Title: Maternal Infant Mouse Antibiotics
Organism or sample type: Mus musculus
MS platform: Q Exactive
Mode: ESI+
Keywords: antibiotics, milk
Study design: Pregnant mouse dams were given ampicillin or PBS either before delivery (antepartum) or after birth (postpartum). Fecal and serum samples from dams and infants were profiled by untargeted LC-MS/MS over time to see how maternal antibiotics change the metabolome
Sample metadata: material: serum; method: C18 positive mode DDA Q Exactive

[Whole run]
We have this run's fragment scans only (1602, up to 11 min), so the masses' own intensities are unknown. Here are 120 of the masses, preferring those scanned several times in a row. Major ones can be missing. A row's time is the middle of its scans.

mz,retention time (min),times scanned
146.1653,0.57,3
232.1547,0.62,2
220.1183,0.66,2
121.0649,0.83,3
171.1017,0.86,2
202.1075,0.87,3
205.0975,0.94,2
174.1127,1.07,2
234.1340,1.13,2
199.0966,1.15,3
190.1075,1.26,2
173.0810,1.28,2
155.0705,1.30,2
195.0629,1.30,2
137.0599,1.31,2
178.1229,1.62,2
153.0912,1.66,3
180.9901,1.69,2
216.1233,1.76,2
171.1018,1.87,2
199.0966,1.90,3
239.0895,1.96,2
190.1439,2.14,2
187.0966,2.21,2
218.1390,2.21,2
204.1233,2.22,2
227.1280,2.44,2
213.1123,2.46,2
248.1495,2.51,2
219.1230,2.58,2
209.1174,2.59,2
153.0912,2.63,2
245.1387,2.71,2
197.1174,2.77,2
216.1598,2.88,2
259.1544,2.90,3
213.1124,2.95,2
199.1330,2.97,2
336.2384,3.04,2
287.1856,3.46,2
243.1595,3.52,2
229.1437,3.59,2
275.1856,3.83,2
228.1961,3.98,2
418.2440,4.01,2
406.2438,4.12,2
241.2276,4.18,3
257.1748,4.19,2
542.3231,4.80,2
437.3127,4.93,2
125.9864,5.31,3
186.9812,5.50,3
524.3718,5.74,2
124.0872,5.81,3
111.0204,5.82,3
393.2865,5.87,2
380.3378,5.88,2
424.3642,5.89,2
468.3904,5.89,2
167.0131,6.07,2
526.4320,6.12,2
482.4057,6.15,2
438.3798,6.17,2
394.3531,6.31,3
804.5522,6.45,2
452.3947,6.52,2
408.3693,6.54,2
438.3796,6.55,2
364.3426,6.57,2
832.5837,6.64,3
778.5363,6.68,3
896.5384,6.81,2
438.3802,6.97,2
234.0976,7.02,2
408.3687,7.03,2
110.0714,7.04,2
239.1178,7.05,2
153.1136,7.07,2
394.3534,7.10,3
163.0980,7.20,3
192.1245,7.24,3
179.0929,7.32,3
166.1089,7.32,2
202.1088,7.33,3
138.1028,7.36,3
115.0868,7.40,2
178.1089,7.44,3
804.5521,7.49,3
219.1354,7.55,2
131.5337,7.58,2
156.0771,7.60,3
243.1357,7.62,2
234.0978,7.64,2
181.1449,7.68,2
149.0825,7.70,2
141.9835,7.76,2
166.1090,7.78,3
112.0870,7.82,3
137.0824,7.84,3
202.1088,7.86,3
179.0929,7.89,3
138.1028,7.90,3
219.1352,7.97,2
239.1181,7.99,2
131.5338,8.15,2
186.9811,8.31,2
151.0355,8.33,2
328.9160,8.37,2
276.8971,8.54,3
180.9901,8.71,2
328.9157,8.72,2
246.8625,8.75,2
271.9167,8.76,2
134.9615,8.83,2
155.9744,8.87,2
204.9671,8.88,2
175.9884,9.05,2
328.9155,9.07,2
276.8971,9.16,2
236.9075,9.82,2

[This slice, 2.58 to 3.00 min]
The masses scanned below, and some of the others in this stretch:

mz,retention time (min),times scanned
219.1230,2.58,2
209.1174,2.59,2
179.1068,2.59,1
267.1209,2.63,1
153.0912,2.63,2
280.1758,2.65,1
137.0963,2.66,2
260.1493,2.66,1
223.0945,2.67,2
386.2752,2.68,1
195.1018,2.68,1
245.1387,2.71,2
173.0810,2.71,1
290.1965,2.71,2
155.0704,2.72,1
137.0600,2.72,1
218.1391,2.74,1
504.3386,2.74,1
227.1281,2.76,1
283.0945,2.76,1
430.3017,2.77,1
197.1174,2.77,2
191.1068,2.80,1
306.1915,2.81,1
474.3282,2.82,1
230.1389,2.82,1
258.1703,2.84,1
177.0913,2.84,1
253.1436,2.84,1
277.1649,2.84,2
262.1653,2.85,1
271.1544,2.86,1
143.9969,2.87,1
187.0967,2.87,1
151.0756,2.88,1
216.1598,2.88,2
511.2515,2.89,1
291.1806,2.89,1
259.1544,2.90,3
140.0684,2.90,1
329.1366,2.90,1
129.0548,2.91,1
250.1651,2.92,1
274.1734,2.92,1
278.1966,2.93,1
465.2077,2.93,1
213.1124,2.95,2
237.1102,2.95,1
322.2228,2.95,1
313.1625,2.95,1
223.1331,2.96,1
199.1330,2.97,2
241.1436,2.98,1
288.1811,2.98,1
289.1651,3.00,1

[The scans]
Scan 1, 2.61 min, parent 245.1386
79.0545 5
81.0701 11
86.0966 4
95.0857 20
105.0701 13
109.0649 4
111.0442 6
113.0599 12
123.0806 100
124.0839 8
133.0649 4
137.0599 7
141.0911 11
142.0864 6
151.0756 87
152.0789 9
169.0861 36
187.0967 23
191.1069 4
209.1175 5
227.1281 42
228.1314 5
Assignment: The ion is C12H21O5+.
Peaks: 79.0545 C6H7+ | 81.0701 C6H9+ | 95.0857 C7H11+ | 105.0701 C8H9+ | 109.0649 C7H9O+ | 111.0442 C6H7O2+ | 113.0599 C6H9O2+ | 123.0806 C8H11O+ | 141.0911 C8H13O2+ | 151.0756 C9H11O2+ | 169.0861 C9H13O3+ loss of C3H8O2 | 187.0967 C9H15O4+ loss of C3H6O | 191.1069 C12H15O2+ loss of 3 H2O | 209.1175 C12H17O3+ loss of 2 H2O | 227.1281 C12H19O4+ loss of H2O

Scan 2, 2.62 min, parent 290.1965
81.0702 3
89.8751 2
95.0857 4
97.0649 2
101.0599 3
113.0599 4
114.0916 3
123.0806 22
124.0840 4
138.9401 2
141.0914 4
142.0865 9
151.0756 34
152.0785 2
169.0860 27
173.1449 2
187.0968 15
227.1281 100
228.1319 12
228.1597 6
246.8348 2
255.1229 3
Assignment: C14H28NO5+; most likely C14H24O5 as [M+NH4]+. No structure assigned.
Peaks: 95.0857 C7H11+ | 113.0599 C6H9O2+ | 123.0806 C8H11O+ | 141.0914 C8H13O2+ | 151.0756 C9H11O2+ | 187.0968 C9H15O4+ | 227.1281 C12H19O4+ | 228.1597 C12H22NO3+ loss of C2H6O2

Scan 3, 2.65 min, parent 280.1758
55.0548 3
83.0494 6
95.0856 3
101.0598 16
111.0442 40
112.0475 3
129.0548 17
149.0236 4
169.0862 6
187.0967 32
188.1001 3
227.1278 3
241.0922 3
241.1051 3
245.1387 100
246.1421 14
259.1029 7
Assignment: [M+NH4]+ of C12H22O6; a weak lead is bis(2-hydroxypropyl) hexanedioate, CC(O)COC(=O)CCCCC(=O)OCC(C)O or something close to it.
Chance of each structure for C12H22O6 [M+NH4]+: bis(2-hydroxypropyl) hexanedioate, CC(O)COC(=O)CCCCC(=O)OCC(C)O (0.39) | bis(1-hydroxypropan-2-yl) hexanedioate, CC(CO)OC(=O)CCCCC(=O)OC(C)CO (0.07) | bis(3-hydroxypropyl) hexanedioate, O=C(CCCCC(=O)OCCCO)OCCCO (0.04) | not listed (0.50)
Peaks: 83.0494 C5H7O+ | 101.0598 C5H9O2+ | 111.0442 C6H7O2+ | 129.0548 C6H9O3+ | 169.0862 C9H13O3+ | 187.0967 C9H15O4+ | 245.1387 C12H21O5+ loss of H2O + NH3

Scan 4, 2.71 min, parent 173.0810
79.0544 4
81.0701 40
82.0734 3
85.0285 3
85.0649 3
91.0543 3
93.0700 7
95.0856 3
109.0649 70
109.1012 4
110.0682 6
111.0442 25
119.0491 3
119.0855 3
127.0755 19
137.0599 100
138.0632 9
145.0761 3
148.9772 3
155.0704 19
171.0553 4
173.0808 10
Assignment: The ion is C8H13O4+.
Peaks: 81.0701 C6H9+ loss of C2H4O4 | 93.0700 C7H9+ loss of CH4O4 | 109.0649 C7H9O+ loss of CH2O2 + H2O | 111.0442 C6H7O2+ loss of C2H6O2 | 127.0755 C7H11O2+ loss of CH2O2 | 137.0599 C8H9O2+ loss of 2 H2O | 155.0704 C8H11O3+ loss of H2O | 173.0808 C8H13O4+ precursor

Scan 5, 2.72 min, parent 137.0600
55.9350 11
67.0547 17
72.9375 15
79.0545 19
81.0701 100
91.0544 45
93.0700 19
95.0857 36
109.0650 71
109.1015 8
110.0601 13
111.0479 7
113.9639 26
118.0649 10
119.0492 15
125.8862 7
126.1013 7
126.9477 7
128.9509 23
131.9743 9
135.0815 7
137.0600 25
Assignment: The ion is C8H9O2+.
Peaks: 67.0547 C5H7+ loss of C3H2O2 | 79.0545 C6H7+ loss of C2H2O2 | 81.0701 C6H9+ loss of C2O2 | 91.0544 C7H7+ loss of CH2O2 | 93.0700 C7H9+ loss of CO2 | 109.0650 C7H9O+ loss of CO | 119.0492 C8H7O+ loss of H2O | 137.0600 C8H9O2+ precursor

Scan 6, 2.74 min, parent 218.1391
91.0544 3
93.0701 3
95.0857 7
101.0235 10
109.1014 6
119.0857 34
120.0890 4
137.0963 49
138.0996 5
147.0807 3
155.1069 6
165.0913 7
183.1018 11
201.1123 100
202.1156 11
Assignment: The ion is C10H20NO4+.
Peaks: 95.0857 C7H11+ | 101.0235 C4H5O3+ | 109.1014 C8H13+ | 119.0857 C9H11+ | 137.0963 C9H13O+ | 155.1069 C9H15O2+ loss of CH5NO2 | 165.0913 C10H13O2+ loss of 2 H2O + NH3 | 183.1018 C10H15O3+ loss of H2O + NH3 | 201.1123 C10H17O4+ loss of NH3

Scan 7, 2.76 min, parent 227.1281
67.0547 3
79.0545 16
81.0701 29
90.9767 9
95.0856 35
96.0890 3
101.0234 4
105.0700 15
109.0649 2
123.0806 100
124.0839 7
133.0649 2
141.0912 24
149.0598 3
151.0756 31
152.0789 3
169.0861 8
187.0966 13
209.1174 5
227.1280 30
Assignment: The ion is C12H19O4+.
Peaks: 79.0545 C6H7+ | 81.0701 C6H9+ | 95.0856 C7H11+ | 105.0700 C8H9+ | 123.0806 C8H11O+ | 141.0912 C8H13O2+ loss of C4H6O2 | 151.0756 C9H11O2+ loss of C3H8O2 | 169.0861 C9H13O3+ loss of C3H6O | 187.0966 C9H15O4+ loss of C3H4 | 209.1174 C12H17O3+ loss of H2O | 227.1280 C12H19O4+ precursor

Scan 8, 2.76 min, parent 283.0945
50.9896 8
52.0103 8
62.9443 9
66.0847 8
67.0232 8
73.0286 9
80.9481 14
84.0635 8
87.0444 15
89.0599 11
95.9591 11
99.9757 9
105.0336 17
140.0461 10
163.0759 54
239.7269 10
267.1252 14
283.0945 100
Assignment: The ion is C12H20KO5+. This ion alone may not settle the call.
Peaks: 73.0286 C3H5O2+ | 87.0444 C4H7O2+ | 89.0599 C4H9O2+ | 105.0336 C7H5O+ | 140.0461 C7H8O3+• | 163.0759 C10H11O2+ | 283.0945 C12H20KO5+ precursor

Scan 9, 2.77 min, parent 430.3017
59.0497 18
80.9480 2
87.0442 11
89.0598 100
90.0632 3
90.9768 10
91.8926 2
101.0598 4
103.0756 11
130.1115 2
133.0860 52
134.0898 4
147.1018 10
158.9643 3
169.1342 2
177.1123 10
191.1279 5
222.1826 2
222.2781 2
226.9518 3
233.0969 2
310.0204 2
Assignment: C19H44NO9+; most likely C19H40O9 as [M+NH4]+. No structure assigned.
Peaks: 59.0497 C3H7O+ | 87.0442 C4H7O2+ | 89.0598 C4H9O2+ | 103.0756 C5H11O2+ | 133.0860 C6H13O3+ | 147.1018 C7H15O3+ | 177.1123 C8H17O4+ | 191.1279 C9H19O4+

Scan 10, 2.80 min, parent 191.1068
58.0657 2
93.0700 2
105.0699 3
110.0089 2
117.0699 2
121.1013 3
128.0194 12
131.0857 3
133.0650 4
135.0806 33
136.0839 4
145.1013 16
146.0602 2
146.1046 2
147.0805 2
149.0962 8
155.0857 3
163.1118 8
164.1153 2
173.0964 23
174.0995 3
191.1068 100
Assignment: The ion is C12H15O2+.
Peaks: 93.0700 C7H9+ loss of C5H6O2 | 105.0699 C8H9+ loss of C4H6O2 | 117.0699 C9H9+ loss of C3H6O2 | 121.1013 C9H13+ loss of C3H2O2 | 131.0857 C10H11+ loss of C2H4O2 | 133.0650 C9H9O+ loss of C3H6O | 135.0806 C9H11O+ loss of C3H4O | 145.1013 C11H13+ loss of CH2O2 | 147.0805 C10H11O+ loss of C2H4O | 149.0962 C10H13O+ loss of C2H2O | 155.0857 C12H11+ loss of 2 H2O | 163.1118 C11H15O+ loss of CO | 173.0964 C12H13O+ loss of H2O | 191.1068 C12H15O2+ precursor

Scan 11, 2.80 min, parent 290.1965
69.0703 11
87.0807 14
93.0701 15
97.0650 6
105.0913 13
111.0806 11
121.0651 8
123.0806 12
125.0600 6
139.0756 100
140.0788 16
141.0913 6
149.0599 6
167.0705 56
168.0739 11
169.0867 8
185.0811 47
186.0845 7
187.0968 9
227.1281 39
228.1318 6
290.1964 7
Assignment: C14H28NO5+; most likely C14H24O5 as [M+NH4]+. No structure assigned.
Peaks: 69.0703 C5H9+ | 87.0807 C5H11O+ | 93.0701 C7H9+ | 97.0650 C6H9O+ | 105.0913 C5H13O2+ | 111.0806 C7H11O+ | 121.0651 C8H9O+ | 123.0806 C8H11O+ | 125.0600 C7H9O2+ | 139.0756 C8H11O2+ | 141.0913 C8H13O2+ | 149.0599 C9H9O2+ | 187.0968 C9H15O4+ | 227.1281 C12H19O4+ | 290.1964 C14H28NO5+ precursor

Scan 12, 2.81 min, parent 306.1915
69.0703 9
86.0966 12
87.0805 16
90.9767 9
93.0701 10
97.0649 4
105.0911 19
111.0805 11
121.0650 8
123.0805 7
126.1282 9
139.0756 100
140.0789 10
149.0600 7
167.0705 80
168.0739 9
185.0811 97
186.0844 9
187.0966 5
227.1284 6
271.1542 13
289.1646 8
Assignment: C14H28NO6+; most likely C14H24O6 as [M+NH4]+. No structure assigned.
Peaks: 69.0703 C5H9+ | 87.0805 C5H11O+ | 93.0701 C7H9+ | 105.0911 C5H13O2+ | 111.0805 C7H11O+ | 121.0650 C8H9O+ | 123.0805 C8H11O+ | 139.0756 C8H11O2+ | 149.0600 C9H9O2+ | 167.0705 C9H11O3+ | 187.0966 C9H15O4+ | 227.1284 C12H19O4+ | 271.1542 C14H23O5+ loss of H2O + NH3 | 289.1646 C14H25O6+ loss of NH3

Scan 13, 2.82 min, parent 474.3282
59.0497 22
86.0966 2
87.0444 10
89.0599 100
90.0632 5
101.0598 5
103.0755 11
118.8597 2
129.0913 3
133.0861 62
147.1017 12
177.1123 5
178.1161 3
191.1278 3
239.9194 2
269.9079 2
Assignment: C21H48NO10+; most likely C21H44O10 as [M+NH4]+. No structure assigned. Likely class: Organooxygen compounds.
Chance of each structure for C21H44O10 [M+NH4]+: CCOCCOCCOCCOCCOCCOCCOCCOCCOCCOC (0.12) | not listed (0.88)
Peaks: 59.0497 C3H7O+ | 87.0444 C4H7O2+ | 89.0599 C4H9O2+ | 101.0598 C5H9O2+ | 103.0755 C5H11O2+ | 133.0861 C6H13O3+ | 147.1017 C7H15O3+ | 177.1123 C8H17O4+

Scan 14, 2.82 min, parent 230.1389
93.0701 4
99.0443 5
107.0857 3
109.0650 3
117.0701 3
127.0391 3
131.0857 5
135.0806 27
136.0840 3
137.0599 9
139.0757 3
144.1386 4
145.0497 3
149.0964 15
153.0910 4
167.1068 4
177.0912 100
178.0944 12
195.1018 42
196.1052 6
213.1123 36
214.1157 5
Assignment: C11H20NO4+; most likely C11H16O4 as [M+NH4]+. No structure assigned.
Chance of each structure for C11H16O4 [M+NH4]+: 3-(2-methyl-5-oxooxolan-2-yl)hexane-2,5-dione, CC(=O)CC(C(C)=O)C1(C)CCC(=O)O1 (0.08) | CC(=O)CCCC(=O)C1(C)CCC(=O)O1 (in silico) (0.07) | not listed (0.85)
Peaks: 99.0443 C5H7O2+ | 131.0857 C10H11+ | 135.0806 C9H11O+ | 137.0599 C8H9O2+ | 149.0964 C10H13O+ | 177.0912 C11H13O2+ loss of 2 H2O + NH3 | 195.1018 C11H15O3+ loss of H2O + NH3 | 213.1123 C11H17O4+ loss of NH3

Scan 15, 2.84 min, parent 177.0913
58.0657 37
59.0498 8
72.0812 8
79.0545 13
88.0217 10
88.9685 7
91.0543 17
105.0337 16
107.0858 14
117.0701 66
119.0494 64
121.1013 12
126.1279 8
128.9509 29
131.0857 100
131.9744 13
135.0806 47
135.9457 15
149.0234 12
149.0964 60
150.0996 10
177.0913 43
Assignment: Elutes with scan 14, and together they fit one molecule, C11H16O4, as [M+NH4]+ there and [M+H-2H2O]+ here. That would make the ion C11H13O2+.
Peaks: 59.0498 C3H7O+ | 79.0545 C6H7+ loss of C5H6O2 | 91.0543 C7H7+ loss of C4H6O2 | 105.0337 C7H5O+ loss of C4H8O | 107.0858 C8H11+ loss of C3H2O2 | 117.0701 C9H9+ loss of C2H4O2 | 119.0494 C8H7O+ loss of C3H6O | 121.1013 C9H13+ loss of C2O2 | 131.0857 C10H11+ loss of CH2O2 | 135.0806 C9H11O+ loss of C2H2O | 149.0964 C10H13O+ loss of CO | 177.0913 C11H13O2+ precursor

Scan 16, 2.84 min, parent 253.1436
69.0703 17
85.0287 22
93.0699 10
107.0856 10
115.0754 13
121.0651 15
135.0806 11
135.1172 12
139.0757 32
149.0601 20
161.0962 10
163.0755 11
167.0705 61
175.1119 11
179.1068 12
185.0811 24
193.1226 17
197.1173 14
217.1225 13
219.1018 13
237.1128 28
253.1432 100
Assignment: The ion is C14H21O4+.
Peaks: 69.0703 C5H9+ | 85.0287 C4H5O2+ | 93.0699 C7H9+ | 107.0856 C8H11+ | 115.0754 C6H11O2+ | 121.0651 C8H9O+ | 135.0806 C9H11O+ | 135.1172 C10H15+ | 139.0757 C8H11O2+ | 149.0601 C9H9O2+ | 161.0962 C11H13O+ loss of C3H8O3 | 163.0755 C10H11O2+ loss of C4H10O2 | 167.0705 C9H11O3+ loss of C5H10O | 175.1119 C12H15O+ loss of C2H6O3 | 179.1068 C11H15O2+ loss of C3H6O2 | 185.0811 C9H13O4+ loss of C5H8 | 193.1226 C12H17O2+ loss of C2H4O2 | 197.1173 C11H17O3+ loss of C3H4O | 217.1225 C14H17O2+ loss of 2 H2O | 219.1018 C13H15O3+ | 237.1128 C13H17O4+ loss of CH4 | 253.1432 C14H21O4+ precursor

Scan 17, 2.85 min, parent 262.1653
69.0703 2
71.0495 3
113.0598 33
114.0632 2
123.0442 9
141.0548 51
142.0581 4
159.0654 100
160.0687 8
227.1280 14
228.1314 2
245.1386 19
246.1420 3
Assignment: C12H24NO5+; most likely C12H20O5 as [M+NH4]+. No structure assigned.
Peaks: 113.0598 C6H9O2+ | 123.0442 C7H7O2+ | 141.0548 C7H9O3+ | 159.0654 C7H11O4+ | 227.1280 C12H19O4+ loss of H2O + NH3 | 245.1386 C12H21O5+ loss of NH3

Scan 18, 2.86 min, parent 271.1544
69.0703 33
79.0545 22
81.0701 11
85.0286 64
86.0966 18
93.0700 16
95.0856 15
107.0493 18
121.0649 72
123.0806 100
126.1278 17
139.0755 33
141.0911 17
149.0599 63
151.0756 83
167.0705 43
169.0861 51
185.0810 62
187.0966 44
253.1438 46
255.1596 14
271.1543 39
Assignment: Elutes with scan 12, and the two masses fit one molecule, C14H24O6, as [M+NH4]+ there and [M+H-H2O]+ here. That would make the ion C14H23O5+.
Peaks: 69.0703 C5H9+ | 79.0545 C6H7+ | 81.0701 C6H9+ | 85.0286 C4H5O2+ | 93.0700 C7H9+ | 95.0856 C7H11+ | 107.0493 C7H7O+ | 121.0649 C8H9O+ | 123.0806 C8H11O+ | 139.0755 C8H11O2+ | 141.0911 C8H13O2+ | 149.0599 C9H9O2+ | 151.0756 C9H11O2+ | 167.0705 C9H11O3+ | 169.0861 C9H13O3+ | 185.0810 C9H13O4+ loss of C5H10O | 187.0966 C9H15O4+ loss of C5H8O | 253.1438 C14H21O4+ loss of H2O | 271.1543 C14H23O5+ precursor

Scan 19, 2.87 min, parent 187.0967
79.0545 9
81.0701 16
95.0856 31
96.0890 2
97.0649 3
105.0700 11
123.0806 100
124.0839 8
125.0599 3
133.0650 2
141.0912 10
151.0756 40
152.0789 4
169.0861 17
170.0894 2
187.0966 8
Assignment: The ion is C9H15O4+.
Peaks: 79.0545 C6H7+ | 81.0701 C6H9+ | 95.0856 C7H11+ loss of C2H4O4 | 105.0700 C8H9+ | 123.0806 C8H11O+ loss of CH2O2 + H2O | 141.0912 C8H13O2+ loss of CH2O2 | 151.0756 C9H11O2+ loss of 2 H2O | 169.0861 C9H13O3+ loss of H2O | 187.0966 C9H15O4+ precursor

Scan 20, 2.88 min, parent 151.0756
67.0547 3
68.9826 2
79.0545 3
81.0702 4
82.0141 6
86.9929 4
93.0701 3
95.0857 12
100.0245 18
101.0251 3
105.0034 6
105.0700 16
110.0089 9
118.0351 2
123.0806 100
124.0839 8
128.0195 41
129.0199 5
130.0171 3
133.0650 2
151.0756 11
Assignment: The ion is C9H11O2+.
Peaks: 95.0857 C7H11+ loss of C2O2 | 105.0700 C8H9+ loss of CH2O2 | 123.0806 C8H11O+ loss of CO | 151.0756 C9H11O2+ precursor

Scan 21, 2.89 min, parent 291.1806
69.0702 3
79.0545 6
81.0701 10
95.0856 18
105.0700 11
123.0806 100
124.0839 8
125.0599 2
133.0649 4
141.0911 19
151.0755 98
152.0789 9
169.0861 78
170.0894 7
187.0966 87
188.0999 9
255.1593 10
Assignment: C14H27O6+; most likely C14H26O6 as [M+H]+. No structure assigned.
Peaks: 79.0545 C6H7+ | 81.0701 C6H9+ | 95.0856 C7H11+ | 105.0700 C8H9+ | 123.0806 C8H11O+ | 141.0911 C8H13O2+ | 151.0755 C9H11O2+ | 187.0966 C9H15O4+ | 255.1593 C14H23O4+ loss of 2 H2O

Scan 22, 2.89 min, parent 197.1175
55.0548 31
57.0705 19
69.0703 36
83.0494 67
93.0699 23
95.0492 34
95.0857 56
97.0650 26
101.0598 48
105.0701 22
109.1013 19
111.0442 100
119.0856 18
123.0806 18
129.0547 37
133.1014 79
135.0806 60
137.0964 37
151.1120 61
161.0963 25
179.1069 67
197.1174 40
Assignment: The ion is C11H17O3+.
Peaks: 55.0548 C4H7+ | 57.0705 C4H9+ | 69.0703 C5H9+ | 83.0494 C5H7O+ | 93.0699 C7H9+ | 95.0492 C6H7O+ | 95.0857 C7H11+ | 97.0650 C6H9O+ | 101.0598 C5H9O2+ loss of C6H8O | 105.0701 C8H9+ loss of C3H8O3 | 109.1013 C8H13+ loss of C3H4O3 | 111.0442 C6H7O2+ loss of C5H10O | 119.0856 C9H11+ loss of C2H6O3 | 123.0806 C8H11O+ loss of C3H6O2 | 129.0547 C6H9O3+ loss of C5H8 | 133.1014 C10H13+ loss of CH2O2 + H2O | 135.0806 C9H11O+ loss of C2H6O2 | 137.0964 C9H13O+ loss of C2H4O2 | 151.1120 C10H15O+ loss of CH2O2 | 161.0963 C11H13O+ loss of 2 H2O | 179.1069 C11H15O2+ loss of H2O | 197.1174 C11H17O3+ precursor

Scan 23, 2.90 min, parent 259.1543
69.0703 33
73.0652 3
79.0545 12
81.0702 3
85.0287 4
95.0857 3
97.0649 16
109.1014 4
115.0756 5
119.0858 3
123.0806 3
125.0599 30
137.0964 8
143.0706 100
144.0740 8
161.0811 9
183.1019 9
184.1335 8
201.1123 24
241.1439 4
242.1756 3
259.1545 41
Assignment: The ion is C13H23O5+.
Peaks: 69.0703 C5H9+ | 79.0545 C6H7+ | 85.0287 C4H5O2+ | 97.0649 C6H9O+ | 115.0756 C6H11O2+ | 125.0599 C7H9O2+ | 137.0964 C9H13O+ | 143.0706 C7H11O3+ | 161.0811 C7H13O4+ loss of C6H10O | 183.1019 C10H15O3+ loss of C3H8O2 | 201.1123 C10H17O4+ loss of C3H6O | 241.1439 C13H21O4+ loss of H2O | 259.1545 C13H23O5+ precursor

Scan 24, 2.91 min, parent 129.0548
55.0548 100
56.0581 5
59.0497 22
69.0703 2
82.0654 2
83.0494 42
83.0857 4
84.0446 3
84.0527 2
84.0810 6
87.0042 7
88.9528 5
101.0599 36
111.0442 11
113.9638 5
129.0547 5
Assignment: The ion is C6H9O3+. Likely class: Lactones.
Peaks: 55.0548 C4H7+ loss of C2H2O3 | 59.0497 C3H7O+ loss of C3H2O2 | 83.0494 C5H7O+ loss of CH2O2 | 101.0599 C5H9O2+ loss of CO | 111.0442 C6H7O2+ loss of H2O | 129.0547 C6H9O3+ precursor

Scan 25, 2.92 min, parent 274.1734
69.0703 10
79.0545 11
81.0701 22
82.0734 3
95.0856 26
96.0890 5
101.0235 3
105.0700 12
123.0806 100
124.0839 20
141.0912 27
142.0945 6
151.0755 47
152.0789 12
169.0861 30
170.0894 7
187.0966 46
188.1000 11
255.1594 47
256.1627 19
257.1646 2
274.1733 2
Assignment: Small ions: 69.0703 C5H9+. No confident formula. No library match.

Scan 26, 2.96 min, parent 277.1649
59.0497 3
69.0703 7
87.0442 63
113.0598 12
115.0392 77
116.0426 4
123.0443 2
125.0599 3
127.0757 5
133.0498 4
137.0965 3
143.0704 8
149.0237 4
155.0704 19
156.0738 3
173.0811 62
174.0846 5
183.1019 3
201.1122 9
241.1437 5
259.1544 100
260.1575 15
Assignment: C13H25O6+; most likely C13H24O6 as [M+H]+. No structure assigned. Likely class: Fatty Acyls.
Peaks: 69.0703 C5H9+ | 87.0442 C4H7O2+ | 113.0598 C6H9O2+ | 115.0392 C5H7O3+ | 127.0757 C7H11O2+ | 133.0498 C5H9O4+ | 143.0704 C7H11O3+ | 173.0811 C8H13O4+ | 201.1122 C10H17O4+ loss of C3H8O2 | 241.1437 C13H21O4+ loss of 2 H2O | 259.1544 C13H23O5+ loss of H2O

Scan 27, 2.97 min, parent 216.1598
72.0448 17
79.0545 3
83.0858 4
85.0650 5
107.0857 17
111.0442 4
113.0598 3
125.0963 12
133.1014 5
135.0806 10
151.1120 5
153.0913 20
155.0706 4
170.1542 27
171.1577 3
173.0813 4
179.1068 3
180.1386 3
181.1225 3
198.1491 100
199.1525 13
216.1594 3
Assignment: C11H22NO3+; most likely C11H21NO3 as [M+H]+. No structure assigned.
Chance of each structure for C11H21NO3 [M+H]+: CN(C)C(=O)CCCCCCCC(=O)O (in silico) (0.19) | Ala-C8:0, CCCCCCCC(=O)NC(C)C(=O)O (0.03) | not listed (0.78)
Peaks: 72.0448 C3H6NO+ | 85.0650 C5H9O+ | 107.0857 C8H11+ | 125.0963 C8H13O+ loss of C3H9NO2 | 133.1014 C10H13+ | 135.0806 C9H11O+ | 151.1120 C10H15O+ | 153.0913 C9H13O2+ | 170.1542 C10H20NO+ loss of CH2O2 | 198.1491 C11H20NO2+ loss of H2O | 216.1594 C11H22NO3+ precursor

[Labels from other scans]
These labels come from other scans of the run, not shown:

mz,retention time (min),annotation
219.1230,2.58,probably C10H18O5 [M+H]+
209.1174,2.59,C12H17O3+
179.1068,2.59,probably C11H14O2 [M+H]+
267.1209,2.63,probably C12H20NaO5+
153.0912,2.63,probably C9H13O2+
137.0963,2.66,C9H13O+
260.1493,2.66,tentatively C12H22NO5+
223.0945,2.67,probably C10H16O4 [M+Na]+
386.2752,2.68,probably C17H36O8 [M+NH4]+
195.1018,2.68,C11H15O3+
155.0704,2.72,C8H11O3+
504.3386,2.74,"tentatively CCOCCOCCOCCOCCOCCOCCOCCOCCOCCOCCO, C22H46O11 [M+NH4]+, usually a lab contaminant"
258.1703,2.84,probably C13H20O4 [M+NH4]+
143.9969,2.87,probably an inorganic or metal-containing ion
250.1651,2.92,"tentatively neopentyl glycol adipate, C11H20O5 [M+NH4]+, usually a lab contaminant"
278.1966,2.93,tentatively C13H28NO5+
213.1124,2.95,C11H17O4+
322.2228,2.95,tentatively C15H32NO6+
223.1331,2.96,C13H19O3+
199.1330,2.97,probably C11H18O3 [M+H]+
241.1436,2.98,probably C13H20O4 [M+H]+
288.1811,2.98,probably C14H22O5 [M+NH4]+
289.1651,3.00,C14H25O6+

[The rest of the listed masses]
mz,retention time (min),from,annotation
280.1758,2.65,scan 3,"tentatively bis(2-hydroxypropyl) hexanedioate or an isomer, C12H22O6 [M+NH4]+, usually a lab contaminant"
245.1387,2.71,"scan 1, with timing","probably [M+H-H2O]+ of the molecule that gives 280.1758 (tentatively bis(2-hydroxypropyl) hexanedioate or an isomer), usually a lab contaminant"
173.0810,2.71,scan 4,C8H13O4+
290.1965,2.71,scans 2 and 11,probably C14H24O5 [M+NH4]+
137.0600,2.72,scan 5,C8H9O2+
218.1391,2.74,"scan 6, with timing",probably [M+NH4]+ of the molecule that gives 223.0945 (C10H16O4)
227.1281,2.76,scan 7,C12H19O4+
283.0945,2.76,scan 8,probably C12H20KO5+
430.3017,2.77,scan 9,probably C19H40O9 [M+NH4]+
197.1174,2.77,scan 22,C11H17O3+
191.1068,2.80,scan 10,C12H15O2+
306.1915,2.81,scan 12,probably C14H24O6 [M+NH4]+
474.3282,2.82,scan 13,probably C21H44O10 [M+NH4]+
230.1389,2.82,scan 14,probably C11H16O4 [M+NH4]+
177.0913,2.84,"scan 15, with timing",probably [M+H-2H2O]+ of the molecule that gives 230.1389 (C11H16O4)
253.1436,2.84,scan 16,C14H21O4+
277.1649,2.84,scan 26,probably C13H24O6 [M+H]+
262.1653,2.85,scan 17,probably C12H20O5 [M+NH4]+
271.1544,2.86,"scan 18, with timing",probably [M+H-H2O]+ of the molecule that gives 306.1915 (C14H24O6)
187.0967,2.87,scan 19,C9H15O4+
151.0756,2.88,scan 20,C9H11O2+
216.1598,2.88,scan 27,probably C11H21NO3 [M+H]+
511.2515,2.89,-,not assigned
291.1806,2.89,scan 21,probably C14H26O6 [M+H]+
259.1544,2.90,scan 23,C13H23O5+
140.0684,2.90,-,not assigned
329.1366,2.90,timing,probably [M+K]+ of the molecule that gives 291.1806 (C14H26O6)
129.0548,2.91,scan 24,C6H9O3+
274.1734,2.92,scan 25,not assigned
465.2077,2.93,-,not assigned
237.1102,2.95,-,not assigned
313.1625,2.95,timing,probably [M+Na]+ of the molecule that gives 291.1806 (C14H26O6)

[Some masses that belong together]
- At 2.65 min, 2 masses probably come from one molecule, tentatively bis(2-hydroxypropyl) hexanedioate or an isomer (C12H22O6), usually a lab contaminant: 280.1758 [M+NH4]+ and 245.1387 [M+H-H2O]+.
- At 2.67 min, 2 masses probably come from one molecule, C10H16O4: 223.0945 [M+Na]+ and 218.1391 [M+NH4]+.
- At 2.81 min, 2 masses probably come from one molecule, C14H24O6: 306.1915 [M+NH4]+ and 271.1544 [M+H-H2O]+.
- At 2.82 min, 2 masses probably come from one molecule, C11H16O4: 230.1389 [M+NH4]+ and 177.0913 [M+H-2H2O]+.
- At 2.89 min, 3 masses probably come from one molecule, C14H26O6: 291.1806 [M+H]+, 313.1625 [M+Na]+ and 329.1366 [M+K]+.